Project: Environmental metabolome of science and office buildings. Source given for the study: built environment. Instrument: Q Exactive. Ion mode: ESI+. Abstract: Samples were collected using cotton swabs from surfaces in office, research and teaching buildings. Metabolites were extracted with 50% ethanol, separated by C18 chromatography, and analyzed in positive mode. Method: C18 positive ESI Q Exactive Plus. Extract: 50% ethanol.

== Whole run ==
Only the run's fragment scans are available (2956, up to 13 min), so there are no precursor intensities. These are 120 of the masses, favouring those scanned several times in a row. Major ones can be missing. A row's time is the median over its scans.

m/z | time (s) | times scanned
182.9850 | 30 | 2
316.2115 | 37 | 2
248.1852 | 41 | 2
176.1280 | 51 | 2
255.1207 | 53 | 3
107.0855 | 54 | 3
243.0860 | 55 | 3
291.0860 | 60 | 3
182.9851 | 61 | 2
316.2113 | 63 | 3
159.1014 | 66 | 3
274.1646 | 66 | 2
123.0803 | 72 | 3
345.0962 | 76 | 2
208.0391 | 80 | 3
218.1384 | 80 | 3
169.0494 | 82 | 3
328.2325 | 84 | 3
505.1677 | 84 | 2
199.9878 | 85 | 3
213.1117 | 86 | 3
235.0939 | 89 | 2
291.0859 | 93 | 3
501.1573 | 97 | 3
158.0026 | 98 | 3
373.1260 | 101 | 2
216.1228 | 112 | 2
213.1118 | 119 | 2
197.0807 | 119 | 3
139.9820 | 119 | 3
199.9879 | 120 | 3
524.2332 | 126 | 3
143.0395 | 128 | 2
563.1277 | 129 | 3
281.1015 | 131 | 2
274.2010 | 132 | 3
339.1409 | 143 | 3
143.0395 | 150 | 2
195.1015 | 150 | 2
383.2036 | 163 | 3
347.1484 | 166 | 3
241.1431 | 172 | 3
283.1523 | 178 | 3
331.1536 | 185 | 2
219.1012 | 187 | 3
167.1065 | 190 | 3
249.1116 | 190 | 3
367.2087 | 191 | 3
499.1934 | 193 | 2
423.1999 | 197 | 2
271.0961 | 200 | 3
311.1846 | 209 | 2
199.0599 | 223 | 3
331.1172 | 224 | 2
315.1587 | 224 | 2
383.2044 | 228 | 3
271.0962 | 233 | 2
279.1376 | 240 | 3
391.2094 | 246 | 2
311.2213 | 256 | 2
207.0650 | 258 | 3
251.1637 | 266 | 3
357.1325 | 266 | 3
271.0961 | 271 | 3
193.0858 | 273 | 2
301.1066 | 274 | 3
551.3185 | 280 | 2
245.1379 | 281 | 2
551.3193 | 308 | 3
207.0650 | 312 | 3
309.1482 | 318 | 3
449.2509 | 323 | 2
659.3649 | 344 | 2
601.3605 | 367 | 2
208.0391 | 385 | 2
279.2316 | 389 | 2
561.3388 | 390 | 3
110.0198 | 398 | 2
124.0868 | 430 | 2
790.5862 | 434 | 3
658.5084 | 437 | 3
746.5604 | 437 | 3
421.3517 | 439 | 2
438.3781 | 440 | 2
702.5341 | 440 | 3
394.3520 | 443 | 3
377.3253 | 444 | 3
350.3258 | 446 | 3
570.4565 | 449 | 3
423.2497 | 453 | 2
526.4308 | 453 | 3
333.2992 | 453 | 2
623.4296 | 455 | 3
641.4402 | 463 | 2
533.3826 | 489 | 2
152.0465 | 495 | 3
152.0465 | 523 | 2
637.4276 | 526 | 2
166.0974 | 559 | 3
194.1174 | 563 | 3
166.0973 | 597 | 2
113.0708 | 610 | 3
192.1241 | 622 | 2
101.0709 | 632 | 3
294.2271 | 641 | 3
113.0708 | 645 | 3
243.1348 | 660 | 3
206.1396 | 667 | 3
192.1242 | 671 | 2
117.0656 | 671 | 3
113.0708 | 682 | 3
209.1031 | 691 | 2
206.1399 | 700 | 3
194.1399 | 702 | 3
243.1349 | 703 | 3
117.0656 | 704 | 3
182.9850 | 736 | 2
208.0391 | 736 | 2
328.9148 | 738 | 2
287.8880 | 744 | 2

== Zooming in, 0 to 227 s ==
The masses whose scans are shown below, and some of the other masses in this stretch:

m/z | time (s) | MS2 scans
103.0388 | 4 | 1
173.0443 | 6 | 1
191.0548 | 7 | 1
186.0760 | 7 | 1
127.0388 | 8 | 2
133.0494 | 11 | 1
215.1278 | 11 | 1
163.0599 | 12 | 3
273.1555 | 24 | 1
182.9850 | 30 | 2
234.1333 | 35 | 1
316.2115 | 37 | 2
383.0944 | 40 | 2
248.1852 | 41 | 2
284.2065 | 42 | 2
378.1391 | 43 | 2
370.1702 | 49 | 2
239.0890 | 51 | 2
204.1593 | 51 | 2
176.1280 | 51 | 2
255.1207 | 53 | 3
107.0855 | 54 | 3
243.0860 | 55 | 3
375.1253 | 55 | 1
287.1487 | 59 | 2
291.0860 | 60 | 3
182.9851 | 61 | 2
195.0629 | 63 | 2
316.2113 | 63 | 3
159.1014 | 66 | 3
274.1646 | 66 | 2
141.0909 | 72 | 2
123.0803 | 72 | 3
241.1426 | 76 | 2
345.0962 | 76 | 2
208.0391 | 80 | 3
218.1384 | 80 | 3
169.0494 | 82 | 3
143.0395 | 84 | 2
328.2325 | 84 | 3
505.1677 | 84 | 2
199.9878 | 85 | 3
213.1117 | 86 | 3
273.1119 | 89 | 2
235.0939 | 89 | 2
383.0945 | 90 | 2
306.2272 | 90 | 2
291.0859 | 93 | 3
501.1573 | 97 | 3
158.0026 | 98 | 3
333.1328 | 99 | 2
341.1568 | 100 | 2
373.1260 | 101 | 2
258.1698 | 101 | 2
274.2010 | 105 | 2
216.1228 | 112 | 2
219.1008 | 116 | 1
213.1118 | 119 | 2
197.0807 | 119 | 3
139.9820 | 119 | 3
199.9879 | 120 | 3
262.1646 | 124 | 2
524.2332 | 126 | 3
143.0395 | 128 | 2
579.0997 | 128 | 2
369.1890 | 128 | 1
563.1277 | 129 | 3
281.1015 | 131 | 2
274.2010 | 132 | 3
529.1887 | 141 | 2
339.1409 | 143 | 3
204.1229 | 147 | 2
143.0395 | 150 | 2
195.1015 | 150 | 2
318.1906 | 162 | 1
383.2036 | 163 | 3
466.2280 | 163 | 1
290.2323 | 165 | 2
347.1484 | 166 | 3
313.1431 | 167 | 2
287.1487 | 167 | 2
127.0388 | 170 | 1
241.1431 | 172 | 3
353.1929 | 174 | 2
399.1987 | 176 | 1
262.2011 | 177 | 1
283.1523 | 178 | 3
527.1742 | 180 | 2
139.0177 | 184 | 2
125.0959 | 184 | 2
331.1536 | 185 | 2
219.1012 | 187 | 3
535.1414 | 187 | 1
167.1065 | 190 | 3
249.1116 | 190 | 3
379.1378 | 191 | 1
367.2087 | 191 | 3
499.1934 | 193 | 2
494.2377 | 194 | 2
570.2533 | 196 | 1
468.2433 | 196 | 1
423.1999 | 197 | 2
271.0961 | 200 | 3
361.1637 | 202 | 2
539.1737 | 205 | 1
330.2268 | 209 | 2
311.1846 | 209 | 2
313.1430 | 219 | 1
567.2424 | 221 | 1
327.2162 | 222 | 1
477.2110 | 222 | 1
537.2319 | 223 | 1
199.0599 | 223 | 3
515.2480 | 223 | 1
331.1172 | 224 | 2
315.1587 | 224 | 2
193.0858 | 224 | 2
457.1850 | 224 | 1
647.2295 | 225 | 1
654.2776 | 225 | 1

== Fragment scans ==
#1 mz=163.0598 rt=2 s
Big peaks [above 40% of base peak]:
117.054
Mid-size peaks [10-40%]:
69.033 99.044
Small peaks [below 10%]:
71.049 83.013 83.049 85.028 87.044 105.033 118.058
Assigned ions: 117.054 C5H9O3+, 99.044 C5H7O2+, 83.049 C5H7O+, 69.033 C4H5O+. Composition C6H11O5+; not identified further.

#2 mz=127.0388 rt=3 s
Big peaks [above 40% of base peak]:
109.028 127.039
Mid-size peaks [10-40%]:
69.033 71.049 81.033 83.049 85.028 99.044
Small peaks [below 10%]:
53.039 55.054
Fragment formulas: 109.028 C6H5O2+, 99.044 C5H7O2+, 85.028 C4H5O2+, 83.049 C5H7O+, 81.033 C5H5O+, 69.033 C4H5O+. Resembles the [M+H-H2O]+ spectrum of 3,4-dihydroxyphenylglycol (OCC(O)c1ccc(O)c(O)c1, m/z 153.0546); the precursor differs by -C2H2. That gives C6H7O3+. The formula is firmer than the structure.

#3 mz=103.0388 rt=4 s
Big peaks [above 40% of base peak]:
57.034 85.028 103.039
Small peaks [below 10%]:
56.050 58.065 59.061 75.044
Best ion formula, uncertain: C4H7O3+.

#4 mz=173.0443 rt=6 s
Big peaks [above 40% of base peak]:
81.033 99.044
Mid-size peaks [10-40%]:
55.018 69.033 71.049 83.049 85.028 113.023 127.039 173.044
Assigned product ions: 113.023 C5H5O3+, 99.044 C5H7O2+, 85.028 C4H5O2+, 81.033 C5H5O+. Best ion formula, uncertain: C7H9O5+.

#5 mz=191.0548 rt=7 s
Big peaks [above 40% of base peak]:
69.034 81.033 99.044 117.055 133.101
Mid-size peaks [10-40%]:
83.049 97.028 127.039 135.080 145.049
Likely formula C7H10O6 ([M+H]+, ion C7H11O6+).
Possible structures for C7H10O6 [M+H]+ (probability):
- 3-Dehydroquinic acid, O=C1CC(O)(C(=O)O)CC(O)C1O (0.14)
- O=C(O)C1(O)COC2C(O)COC21 (0.03)
- none of these (0.83)

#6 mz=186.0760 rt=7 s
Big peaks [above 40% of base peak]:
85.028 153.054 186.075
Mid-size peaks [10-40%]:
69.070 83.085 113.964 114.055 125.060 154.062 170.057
Fragment formulas: 125.060 C7H9O2+, 114.055 C5H8NO2+, 85.028 C4H5O2+. Best ion formula, uncertain: C8H12NO4+.

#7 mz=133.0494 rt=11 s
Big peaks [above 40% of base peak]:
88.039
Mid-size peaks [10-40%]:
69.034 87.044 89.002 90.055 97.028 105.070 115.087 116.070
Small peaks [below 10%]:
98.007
Precursor loses 2 H2O to 97.028, CH2O2 to 87.044, CH2O2 + H2O to 69.034. Likely formula C5H8O4 ([M+H]+, ion C5H9O4+). Much of the strong signal is not assigned to this ion.

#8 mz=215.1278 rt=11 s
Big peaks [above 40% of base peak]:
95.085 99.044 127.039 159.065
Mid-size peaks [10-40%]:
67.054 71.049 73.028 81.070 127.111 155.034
Precursor loses C4H8 to 159.065. Fragment formulas: 159.065 C7H11O4+, 127.039 C6H7O3+, 99.044 C5H7O2+, 95.085 C7H11+, 81.070 C6H9+, 73.028 C3H5O2+. Best ion formula, uncertain: C11H19O4+.

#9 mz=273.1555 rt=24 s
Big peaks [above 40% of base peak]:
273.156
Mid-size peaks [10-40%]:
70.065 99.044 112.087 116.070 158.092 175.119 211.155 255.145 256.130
Assigned ions: 256.130 C11H18N3O4+, 175.119 C6H15N4O2+, 158.092 C6H12N3O2+, 116.070 C5H10NO2+, 99.044 C5H7O2+, 70.065 C4H8N+. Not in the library, but it fragments like a known compound (CCC=CC(=O)NC(CCCNC(=N)N)C(=O)O) offset by +15.9949 = +O. So [M+H]+ of C11H20N4O4. The scaffold is a hypothesis.

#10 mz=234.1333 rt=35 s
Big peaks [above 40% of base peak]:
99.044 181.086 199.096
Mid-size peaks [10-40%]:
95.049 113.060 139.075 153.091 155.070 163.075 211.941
Fragments: 199.096 C10H15O4+, 181.086 C10H13O3+, 99.044 C5H7O2+. Likely formula C10H16O5 ([M+NH4]+, ion C10H20NO5+).

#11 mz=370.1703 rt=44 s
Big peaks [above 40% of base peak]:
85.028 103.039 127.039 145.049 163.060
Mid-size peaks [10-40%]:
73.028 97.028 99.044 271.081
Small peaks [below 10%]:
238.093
Peaks explained: 163.060 C6H11O5+, 145.049 C6H9O4+, 127.039 C6H7O3+, 103.039 C4H7O3+, 85.028 C4H5O2+, 73.028 C3H5O2+. Likely formula C14H24O10 ([M+NH4]+, ion C14H28NO10+). Likely class: Saccharolipids.
Possible structures for C14H24O10 [M+NH4]+ (probability):
- CCOC1OC(COC(=O)CC(C)(O)CC(=O)O)C(O)C(O)C1O (0.23)
- CCOC1OC(CO)C(OC(=O)CC(C)(O)CC(=O)O)C(O)C1O (0.07)
- none of these (0.70)

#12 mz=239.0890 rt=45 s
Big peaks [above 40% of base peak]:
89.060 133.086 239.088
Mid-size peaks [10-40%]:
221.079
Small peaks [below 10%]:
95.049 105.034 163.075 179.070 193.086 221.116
Likely formula C10H16O5 ([M+Na]+, ion C10H16NaO5+).

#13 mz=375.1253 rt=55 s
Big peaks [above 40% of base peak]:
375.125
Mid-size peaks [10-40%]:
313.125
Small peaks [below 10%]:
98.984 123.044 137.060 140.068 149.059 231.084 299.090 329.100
Likely formula C14H24O10 ([M+Na]+, ion C14H24NaO10+).

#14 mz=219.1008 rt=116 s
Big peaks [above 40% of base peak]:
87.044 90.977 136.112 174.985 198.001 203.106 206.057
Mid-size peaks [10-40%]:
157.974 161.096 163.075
By mass alone: 87.044 C4H7O2+.

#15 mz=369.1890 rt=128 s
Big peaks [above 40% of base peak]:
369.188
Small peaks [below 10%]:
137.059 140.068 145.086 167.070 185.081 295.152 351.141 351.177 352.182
Precursor loses H2O to 351.177. By mass alone: 145.086 C7H13O3+. Tentative formulas, best first: C17H30NaO7+, score 0.21.

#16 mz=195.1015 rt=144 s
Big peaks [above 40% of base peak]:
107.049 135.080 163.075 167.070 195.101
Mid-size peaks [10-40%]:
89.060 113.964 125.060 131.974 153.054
Composition C11H15O3+; not identified further.

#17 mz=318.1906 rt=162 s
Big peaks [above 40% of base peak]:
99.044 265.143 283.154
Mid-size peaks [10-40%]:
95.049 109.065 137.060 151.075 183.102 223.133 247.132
Assigned product ions: 283.154 C15H23O5+, 265.143 C15H21O4+, 137.060 C8H9O2+, 99.044 C5H7O2+. Likely formula C15H24O6 ([M+NH4]+, ion C15H28NO6+).

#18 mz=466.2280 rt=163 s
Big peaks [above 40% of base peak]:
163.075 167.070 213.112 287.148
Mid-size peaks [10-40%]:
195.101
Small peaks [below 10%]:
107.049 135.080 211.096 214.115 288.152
Likely formula C20H32O11 ([M+NH4]+, ion C20H36NO11+).
Possible structures for C20H32O11 [M+NH4]+ (probability):
- COc1cc(CCCO)cc(OC)c1OC(CO)COC1OC(CO)C(O)C(O)C1O (in silico) (0.14)
- COc1cc(OC(CO)COC2OC(CO)C(O)C(O)C2O)c(OC)cc1CCCO (0.06)
- none of these (0.80)

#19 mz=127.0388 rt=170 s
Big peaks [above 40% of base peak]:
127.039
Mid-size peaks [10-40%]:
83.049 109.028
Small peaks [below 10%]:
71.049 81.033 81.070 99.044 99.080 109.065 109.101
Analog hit: 3-Furoic acid | O=C(O)c1ccoc1 | [M+H]+ | delta +14.0157 | +CH2. Likely C6H6O3, observed as [M+H]+. Probably one more CH2 (methylated form or homolog); the site is not known. The scaffold is a hypothesis.

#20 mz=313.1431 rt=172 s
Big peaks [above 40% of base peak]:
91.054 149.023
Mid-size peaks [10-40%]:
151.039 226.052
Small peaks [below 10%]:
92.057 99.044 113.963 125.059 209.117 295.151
Tentatively Benzyl butyl phthalate, CCCCOC(=O)c1ccccc1C(=O)OCc1ccccc1 or a related isomer (C19H20O4, [M+H]+). Likely class: Benzene and substituted derivatives.

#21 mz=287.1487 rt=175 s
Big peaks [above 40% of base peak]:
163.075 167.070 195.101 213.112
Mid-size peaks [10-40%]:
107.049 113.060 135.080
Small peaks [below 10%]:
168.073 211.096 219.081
Peaks explained: 213.112 C11H17O4+, 195.101 C11H15O3+, 167.070 C9H11O3+, 113.060 C6H9O2+. Likely formula C14H22O6 ([M+H]+, ion C14H23O6+).
Possible structures for C14H22O6 [M+H]+ (probability):
- COc1cc(CCCO)cc(OC)c1OC(CO)CO (0.14)
- none of these (0.86)

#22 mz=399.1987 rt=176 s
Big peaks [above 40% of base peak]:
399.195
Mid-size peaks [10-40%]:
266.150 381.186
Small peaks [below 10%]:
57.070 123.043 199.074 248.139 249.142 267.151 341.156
By mass alone: 57.070 C4H9+.

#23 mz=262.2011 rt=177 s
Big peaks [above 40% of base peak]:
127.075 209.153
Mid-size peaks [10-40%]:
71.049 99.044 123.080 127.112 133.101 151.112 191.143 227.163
Precursor loses H2O + NH3 to 227.163. Likely formula C13H24O4 ([M+NH4]+, ion C13H28NO4+).

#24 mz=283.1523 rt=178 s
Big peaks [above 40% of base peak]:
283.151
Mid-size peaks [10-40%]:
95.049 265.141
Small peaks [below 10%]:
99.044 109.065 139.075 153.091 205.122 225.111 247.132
Precursor loses H2O to 265.141, 2 H2O to 247.132. By mass alone: 153.091 C9H13O2+, 139.075 C8H11O2+, 109.065 C7H9O+, 99.044 C5H7O2+, 95.049 C6H7O+.

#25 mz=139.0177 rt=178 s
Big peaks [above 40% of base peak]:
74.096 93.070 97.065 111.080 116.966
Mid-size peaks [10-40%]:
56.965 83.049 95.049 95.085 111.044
Unassigned.

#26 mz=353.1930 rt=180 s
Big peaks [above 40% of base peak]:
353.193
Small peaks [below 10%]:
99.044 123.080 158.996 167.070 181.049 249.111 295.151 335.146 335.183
Precursor loses H2O to 335.183. Fragment formulas: 335.183 C17H28NaO5+, 181.049 C9H9O4+. Likely formula C17H30O6 ([M+Na]+, ion C17H30NaO6+).

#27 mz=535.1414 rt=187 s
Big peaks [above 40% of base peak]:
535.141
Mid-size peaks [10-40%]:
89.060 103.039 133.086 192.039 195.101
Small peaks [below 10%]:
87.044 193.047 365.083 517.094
Likely formula C23H28O13 ([M+Na]+, ion C23H28NaO13+).
Possible structures for C23H28O13 [M+Na]+ (probability):
- COc1cc(OC2OC(COC(=O)c3cc(OC)c(O)c(OC)c3)C(O)C(O)C2O)cc(OC)c1O (in silico) (0.15)
- COc1cc(C(=O)OCC2OC(Oc3c(OC)cc(O)cc3OC)C(O)C(O)C2O)cc(OC)c1O (0.13)
- COc1cc(C(=O)OCC2OC(Oc3cc(O)c(OC)c(OC)c3)C(O)C(O)C2O)cc(OC)c1O (0.09)
- none of these (0.63)

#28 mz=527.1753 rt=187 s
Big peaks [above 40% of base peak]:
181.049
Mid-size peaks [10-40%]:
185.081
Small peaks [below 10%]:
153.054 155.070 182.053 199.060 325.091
Tentatively COc1cc(C(=O)OCC2OC(Oc3cc(OC)c(OC)c(OC)c3)C(O)C(O)C2O)cc(OC)c1O or a related isomer (C24H30O13, [M+H]+). Likely class: Tannins.
Possible structures for C24H30O13 [M+H]+ (probability):
- COc1cc(C(=O)OCC2OC(Oc3cc(OC)c(OC)c(OC)c3)C(O)C(O)C2O)cc(OC)c1O (0.12)
- COc1cc(OC)c(OC2OC(COC(=O)c3cc(OC)c(O)c(OC)c3)C(O)C(O)C2O)c(OC)c1 (in silico) (0.04)
- none of these (0.84)

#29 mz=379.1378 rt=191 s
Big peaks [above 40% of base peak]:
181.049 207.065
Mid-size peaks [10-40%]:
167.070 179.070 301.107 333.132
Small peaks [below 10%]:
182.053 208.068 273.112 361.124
Peaks explained: 207.065 C11H11O4+, 181.049 C9H9O4+, 179.070 C10H11O3+. Likely formula C19H22O8 ([M+H]+, ion C19H23O8+).
Possible structures for C19H22O8 [M+H]+ (probability):
- COc1cc(C(=O)C(CO)c2cc(OC)c(O)c(OC)c2)cc(OC)c1O (0.16)
- COc1cc(C(=O)C(CO)Oc2c(OC)cccc2OC)cc(OC)c1O (0.07)
- none of these (0.77)

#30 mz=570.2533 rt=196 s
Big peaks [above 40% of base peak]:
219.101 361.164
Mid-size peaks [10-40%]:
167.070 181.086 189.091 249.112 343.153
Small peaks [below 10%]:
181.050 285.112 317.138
Fragments: 361.164 C20H25O6+, 343.153 C20H23O5+, 249.112 C14H17O4+, 219.101 C13H15O3+, 189.091 C12H13O2+, 181.086 C10H13O3+. Likely formula C27H36O12 ([M+NH4]+, ion C27H40NO12+).

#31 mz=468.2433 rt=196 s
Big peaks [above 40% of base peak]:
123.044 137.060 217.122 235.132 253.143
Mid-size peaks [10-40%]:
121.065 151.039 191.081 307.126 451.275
Assigned product ions: 253.143 C14H21O4+, 235.132 C14H19O3+, 137.060 C8H9O2+. Composition C20H38NO11+; not identified further.

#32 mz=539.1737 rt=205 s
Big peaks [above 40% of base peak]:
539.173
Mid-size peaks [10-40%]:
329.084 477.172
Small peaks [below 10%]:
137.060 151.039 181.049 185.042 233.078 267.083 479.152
Likely formula C23H32O13 ([M+Na]+, ion C23H32NaO13+). Likely class: Saccharolipids.
Possible structures for C23H32O13 [M+Na]+ (probability):
- COc1cc(C=CCO)cc(OC)c1OC1OC(COC(=O)CC(C)(O)CC(=O)O)C(O)C(O)C1O (0.44)
- COC(=O)CCc1ccc(OC)cc1OC1OC(COC(=O)CC(C)(O)CC(=O)O)C(O)C(O)C1O (0.05)
- none of these (0.51)

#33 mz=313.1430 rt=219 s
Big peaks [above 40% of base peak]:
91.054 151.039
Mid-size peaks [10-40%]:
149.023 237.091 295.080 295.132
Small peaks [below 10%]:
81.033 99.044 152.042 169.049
Peaks explained: 151.039 C8H7O3+, 91.054 C7H7+. Composition C19H21O4+; not identified further.

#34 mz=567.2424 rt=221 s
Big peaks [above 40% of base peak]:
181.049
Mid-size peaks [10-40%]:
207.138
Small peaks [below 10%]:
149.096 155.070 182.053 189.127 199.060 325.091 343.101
Best ion formula, uncertain: C28H39O12+.

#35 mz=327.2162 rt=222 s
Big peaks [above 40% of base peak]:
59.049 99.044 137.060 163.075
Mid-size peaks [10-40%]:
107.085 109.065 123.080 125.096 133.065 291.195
Composition C18H31O5+; not identified further.

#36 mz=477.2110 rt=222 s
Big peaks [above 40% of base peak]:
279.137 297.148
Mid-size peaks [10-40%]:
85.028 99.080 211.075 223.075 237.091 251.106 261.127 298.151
Likely formula C25H32O9 ([M+H]+, ion C25H33O9+).

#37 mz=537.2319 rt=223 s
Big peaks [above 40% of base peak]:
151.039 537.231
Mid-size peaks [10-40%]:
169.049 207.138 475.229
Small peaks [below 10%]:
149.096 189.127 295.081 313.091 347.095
Fragments: 475.229 C24H36NaO8+, 207.138 C13H19O2+, 169.049 C8H9O4+, 151.039 C8H7O3+. Likely formula C25H38O11 ([M+Na]+, ion C25H38NaO11+).
Possible structures for C25H38O11 [M+Na]+ (probability):
- CC1=CC(=O)CC(C)(C)C1C=CC(C)OC1OC(COC(=O)CC(C)(O)CC(=O)O)C(O)C(O)C1O (in silico) (0.07)
- CC1=CC(=O)CC(C)(C)C1C=CC(C)OC1OC(CO)C(O)C(OC(=O)CC(C)(O)CC(=O)O)C1O (in silico) (0.05)
- none of these (0.88)

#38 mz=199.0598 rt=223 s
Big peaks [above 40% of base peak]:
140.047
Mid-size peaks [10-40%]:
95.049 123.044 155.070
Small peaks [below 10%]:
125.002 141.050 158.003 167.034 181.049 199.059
Losses: CO2 (carbon dioxide) to 155.070. C9H10O5, seen as [M+H]+. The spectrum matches Syringic acid, COc1cc(C(=O)O)cc(OC)c1O (MSI level 2). Compound class: Benzenoids / Benzene and substituted derivatives.

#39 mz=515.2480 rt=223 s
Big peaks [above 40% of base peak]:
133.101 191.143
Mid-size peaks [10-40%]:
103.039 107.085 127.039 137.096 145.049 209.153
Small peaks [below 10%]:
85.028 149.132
Comes out with scan 37, and the two masses fit one molecule, C25H38O11, as [M+Na]+ there and [M+H]+ here. So this ion is probably C25H39O11+.

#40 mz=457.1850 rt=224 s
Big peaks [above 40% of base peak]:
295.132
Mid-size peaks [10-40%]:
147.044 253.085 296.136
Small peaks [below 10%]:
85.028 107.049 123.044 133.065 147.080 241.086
Peaks explained: 295.132 C19H19O3+, 253.085 C16H13O3+, 147.044 C9H7O2+. Composition C25H29O8+; not identified further.

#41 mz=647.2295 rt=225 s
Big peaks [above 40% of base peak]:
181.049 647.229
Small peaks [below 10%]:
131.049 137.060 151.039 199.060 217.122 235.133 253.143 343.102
Peaks explained: 343.102 C15H19O9+, 253.143 C14H21O4+, 235.133 C14H19O3+, 199.060 C9H11O5+, 181.049 C9H9O4+, 131.049 C9H7O+. Likely formula C30H40O14 ([M+Na]+, ion C30H40NaO14+).
Possible structures for C30H40O14 [M+Na]+ (probability):
- COc1cc(C(=O)OCC2OC(OC3CC4(C)COC(C)(C3)C4(O)C=CC(C)=CC(=O)O)C(O)C(O)C2O)cc(OC)c1O (0.40)
- none of these (0.60)

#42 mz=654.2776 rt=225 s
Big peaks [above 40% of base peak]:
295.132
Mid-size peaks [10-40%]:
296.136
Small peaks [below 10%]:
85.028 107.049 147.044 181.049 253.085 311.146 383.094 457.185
Tentative formulas, best first: C35H41N3NaO8+, score 0.65. Top candidate: [M+Na]+ of C35H41N3O8. If C35H41N3NaO8+: assigned ions: 311.146 C14H24NaO6+, 295.132 C19H19O3+, 147.044 C9H7O2+.

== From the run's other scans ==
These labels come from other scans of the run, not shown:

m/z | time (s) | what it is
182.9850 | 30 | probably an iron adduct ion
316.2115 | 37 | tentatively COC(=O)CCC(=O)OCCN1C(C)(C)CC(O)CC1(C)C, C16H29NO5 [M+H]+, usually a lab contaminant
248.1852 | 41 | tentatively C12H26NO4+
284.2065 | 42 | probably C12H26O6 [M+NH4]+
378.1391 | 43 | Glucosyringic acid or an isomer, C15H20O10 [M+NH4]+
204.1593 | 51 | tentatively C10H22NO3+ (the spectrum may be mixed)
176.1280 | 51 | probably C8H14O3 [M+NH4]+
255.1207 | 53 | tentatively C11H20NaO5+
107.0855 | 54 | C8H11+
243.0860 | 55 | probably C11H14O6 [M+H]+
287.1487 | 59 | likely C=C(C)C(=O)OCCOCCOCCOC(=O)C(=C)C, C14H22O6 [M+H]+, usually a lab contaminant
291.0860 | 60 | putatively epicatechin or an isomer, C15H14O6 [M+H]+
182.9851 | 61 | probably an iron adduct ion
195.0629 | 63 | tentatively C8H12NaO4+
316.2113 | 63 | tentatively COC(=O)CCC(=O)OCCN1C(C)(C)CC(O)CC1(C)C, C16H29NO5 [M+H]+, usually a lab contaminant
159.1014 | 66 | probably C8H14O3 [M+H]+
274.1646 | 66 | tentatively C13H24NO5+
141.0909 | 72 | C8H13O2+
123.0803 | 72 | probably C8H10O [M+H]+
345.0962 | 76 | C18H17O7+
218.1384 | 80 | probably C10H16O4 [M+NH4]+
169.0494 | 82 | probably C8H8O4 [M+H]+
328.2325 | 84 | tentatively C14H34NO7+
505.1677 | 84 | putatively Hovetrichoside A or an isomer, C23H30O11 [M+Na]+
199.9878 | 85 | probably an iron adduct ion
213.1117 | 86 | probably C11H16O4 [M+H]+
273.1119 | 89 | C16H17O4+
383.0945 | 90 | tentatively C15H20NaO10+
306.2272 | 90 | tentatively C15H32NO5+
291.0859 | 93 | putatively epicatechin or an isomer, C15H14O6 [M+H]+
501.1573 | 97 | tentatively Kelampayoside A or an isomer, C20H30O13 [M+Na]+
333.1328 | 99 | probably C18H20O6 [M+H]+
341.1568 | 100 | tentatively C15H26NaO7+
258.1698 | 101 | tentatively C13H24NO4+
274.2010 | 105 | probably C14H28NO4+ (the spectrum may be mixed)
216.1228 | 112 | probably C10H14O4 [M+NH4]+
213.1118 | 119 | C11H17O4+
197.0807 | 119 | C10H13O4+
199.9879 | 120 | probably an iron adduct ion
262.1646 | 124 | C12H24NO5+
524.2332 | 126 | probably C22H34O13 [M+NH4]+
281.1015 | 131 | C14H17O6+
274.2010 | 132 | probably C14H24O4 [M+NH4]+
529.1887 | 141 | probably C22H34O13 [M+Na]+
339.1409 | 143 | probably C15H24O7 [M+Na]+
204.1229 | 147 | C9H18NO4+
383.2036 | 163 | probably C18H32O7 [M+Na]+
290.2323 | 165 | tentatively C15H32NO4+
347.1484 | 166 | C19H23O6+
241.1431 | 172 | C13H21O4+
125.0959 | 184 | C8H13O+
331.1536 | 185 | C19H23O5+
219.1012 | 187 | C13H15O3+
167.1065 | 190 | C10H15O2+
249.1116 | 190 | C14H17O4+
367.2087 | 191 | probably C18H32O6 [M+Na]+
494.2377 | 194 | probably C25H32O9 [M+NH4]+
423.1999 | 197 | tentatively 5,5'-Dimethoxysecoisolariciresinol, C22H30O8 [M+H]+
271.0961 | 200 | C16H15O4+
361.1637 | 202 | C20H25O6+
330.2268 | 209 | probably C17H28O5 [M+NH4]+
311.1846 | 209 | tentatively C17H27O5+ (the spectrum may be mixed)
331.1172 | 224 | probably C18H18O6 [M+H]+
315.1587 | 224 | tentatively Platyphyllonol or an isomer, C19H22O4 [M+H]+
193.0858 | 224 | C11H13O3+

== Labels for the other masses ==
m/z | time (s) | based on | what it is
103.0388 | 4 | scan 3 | tentatively C4H7O3+
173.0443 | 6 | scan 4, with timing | probably [M+H-H2O]+ of the molecule that gives 191.0548 (C7H10O6)
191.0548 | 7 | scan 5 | probably C7H10O6 [M+H]+
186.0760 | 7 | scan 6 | tentatively C8H12NO4+
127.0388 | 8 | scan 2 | C6H7O3+
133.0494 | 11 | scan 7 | probably C5H8O4 [M+H]+ (the spectrum may be mixed)
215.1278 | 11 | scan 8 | tentatively C11H19O4+
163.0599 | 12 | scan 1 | C6H11O5+
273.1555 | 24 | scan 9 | probably C11H20N4O4 [M+H]+
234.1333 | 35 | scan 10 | probably C10H16O5 [M+NH4]+
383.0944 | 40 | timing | probably [M+Na]+ of the molecule that gives 378.1391 (Glucosyringic acid or an isomer)
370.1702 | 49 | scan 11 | probably C14H24O10 [M+NH4]+
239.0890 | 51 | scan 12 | probably C10H16O5 [M+Na]+
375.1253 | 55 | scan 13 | probably C14H24O10 [M+Na]+
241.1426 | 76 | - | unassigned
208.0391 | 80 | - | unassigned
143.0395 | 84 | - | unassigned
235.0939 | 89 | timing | probably [M+Na]+ of the molecule that gives 213.1117 (C11H16O4)
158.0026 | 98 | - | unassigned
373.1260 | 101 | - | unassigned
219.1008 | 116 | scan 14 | unassigned
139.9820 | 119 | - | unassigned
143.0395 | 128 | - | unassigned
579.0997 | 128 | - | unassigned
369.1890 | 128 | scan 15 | unassigned
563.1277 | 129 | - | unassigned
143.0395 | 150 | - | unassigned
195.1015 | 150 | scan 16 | C11H15O3+
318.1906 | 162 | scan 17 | probably C15H24O6 [M+NH4]+
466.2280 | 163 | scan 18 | probably C20H32O11 [M+NH4]+
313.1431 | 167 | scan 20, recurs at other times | tentatively Benzyl butyl phthalate or an isomer, C19H20O4 [M+H]+, usually a lab contaminant (perhaps background, or a peak's tail)
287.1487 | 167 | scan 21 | probably C14H22O6 [M+H]+
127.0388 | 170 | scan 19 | probably C6H6O3 [M+H]+
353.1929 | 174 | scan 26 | probably C17H30O6 [M+Na]+
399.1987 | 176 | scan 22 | unassigned
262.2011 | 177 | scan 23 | probably C13H24O4 [M+NH4]+
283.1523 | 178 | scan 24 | unassigned
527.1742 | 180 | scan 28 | tentatively COc1cc(C(=O)OCC2OC(Oc3cc(OC)c(OC)c(OC)c3)C(O)C(O)C2O)cc(OC)c1O or an isomer, C24H30O13 [M+H]+
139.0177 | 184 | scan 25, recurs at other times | unassigned (perhaps background, or a peak's tail)
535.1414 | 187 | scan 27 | probably C23H28O13 [M+Na]+
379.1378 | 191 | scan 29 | probably C19H22O8 [M+H]+
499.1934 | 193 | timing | probably [M+Na]+ of the molecule that gives 494.2377 (C25H32O9)
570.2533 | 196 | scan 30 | probably C27H36O12 [M+NH4]+
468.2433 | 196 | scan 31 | C20H38NO11+
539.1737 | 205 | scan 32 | probably C23H32O13 [M+Na]+
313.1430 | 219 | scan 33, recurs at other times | C19H21O4+ (perhaps background, or a peak's tail)
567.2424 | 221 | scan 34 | tentatively C28H39O12+
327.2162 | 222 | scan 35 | C18H31O5+
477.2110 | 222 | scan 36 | probably C25H32O9 [M+H]+
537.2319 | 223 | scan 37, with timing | probably [M+Na]+ of the molecule that gives 515.2480 (C25H38O11)
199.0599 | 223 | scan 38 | putatively Syringic acid, C9H10O5 [M+H]+
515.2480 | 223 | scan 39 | probably C25H38O11 [M+H]+
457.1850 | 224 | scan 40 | C25H29O8+
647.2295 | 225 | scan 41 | probably C30H40O14 [M+Na]+
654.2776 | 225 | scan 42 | unassigned

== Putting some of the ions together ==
- At 7 s, 2 masses probably come from one molecule, C7H10O6: 191.0548 [M+H]+ and 173.0443 [M+H-H2O]+.
- At 43 s, 2 masses probably come from one molecule, Glucosyringic acid or an isomer (C15H20O10): 378.1391 [M+NH4]+ and 383.0944 [M+Na]+.
- At 86 s, 2 masses probably come from one molecule, C11H16O4: 213.1117 [M+H]+ and 235.0939 [M+Na]+.
- At 194 s, 2 masses probably come from one molecule, C25H32O9: 494.2377 [M+NH4]+ and 499.1934 [M+Na]+.
- At 223 s, 2 masses probably come from one molecule, C25H38O11: 515.2480 [M+H]+ and 537.2319 [M+Na]+.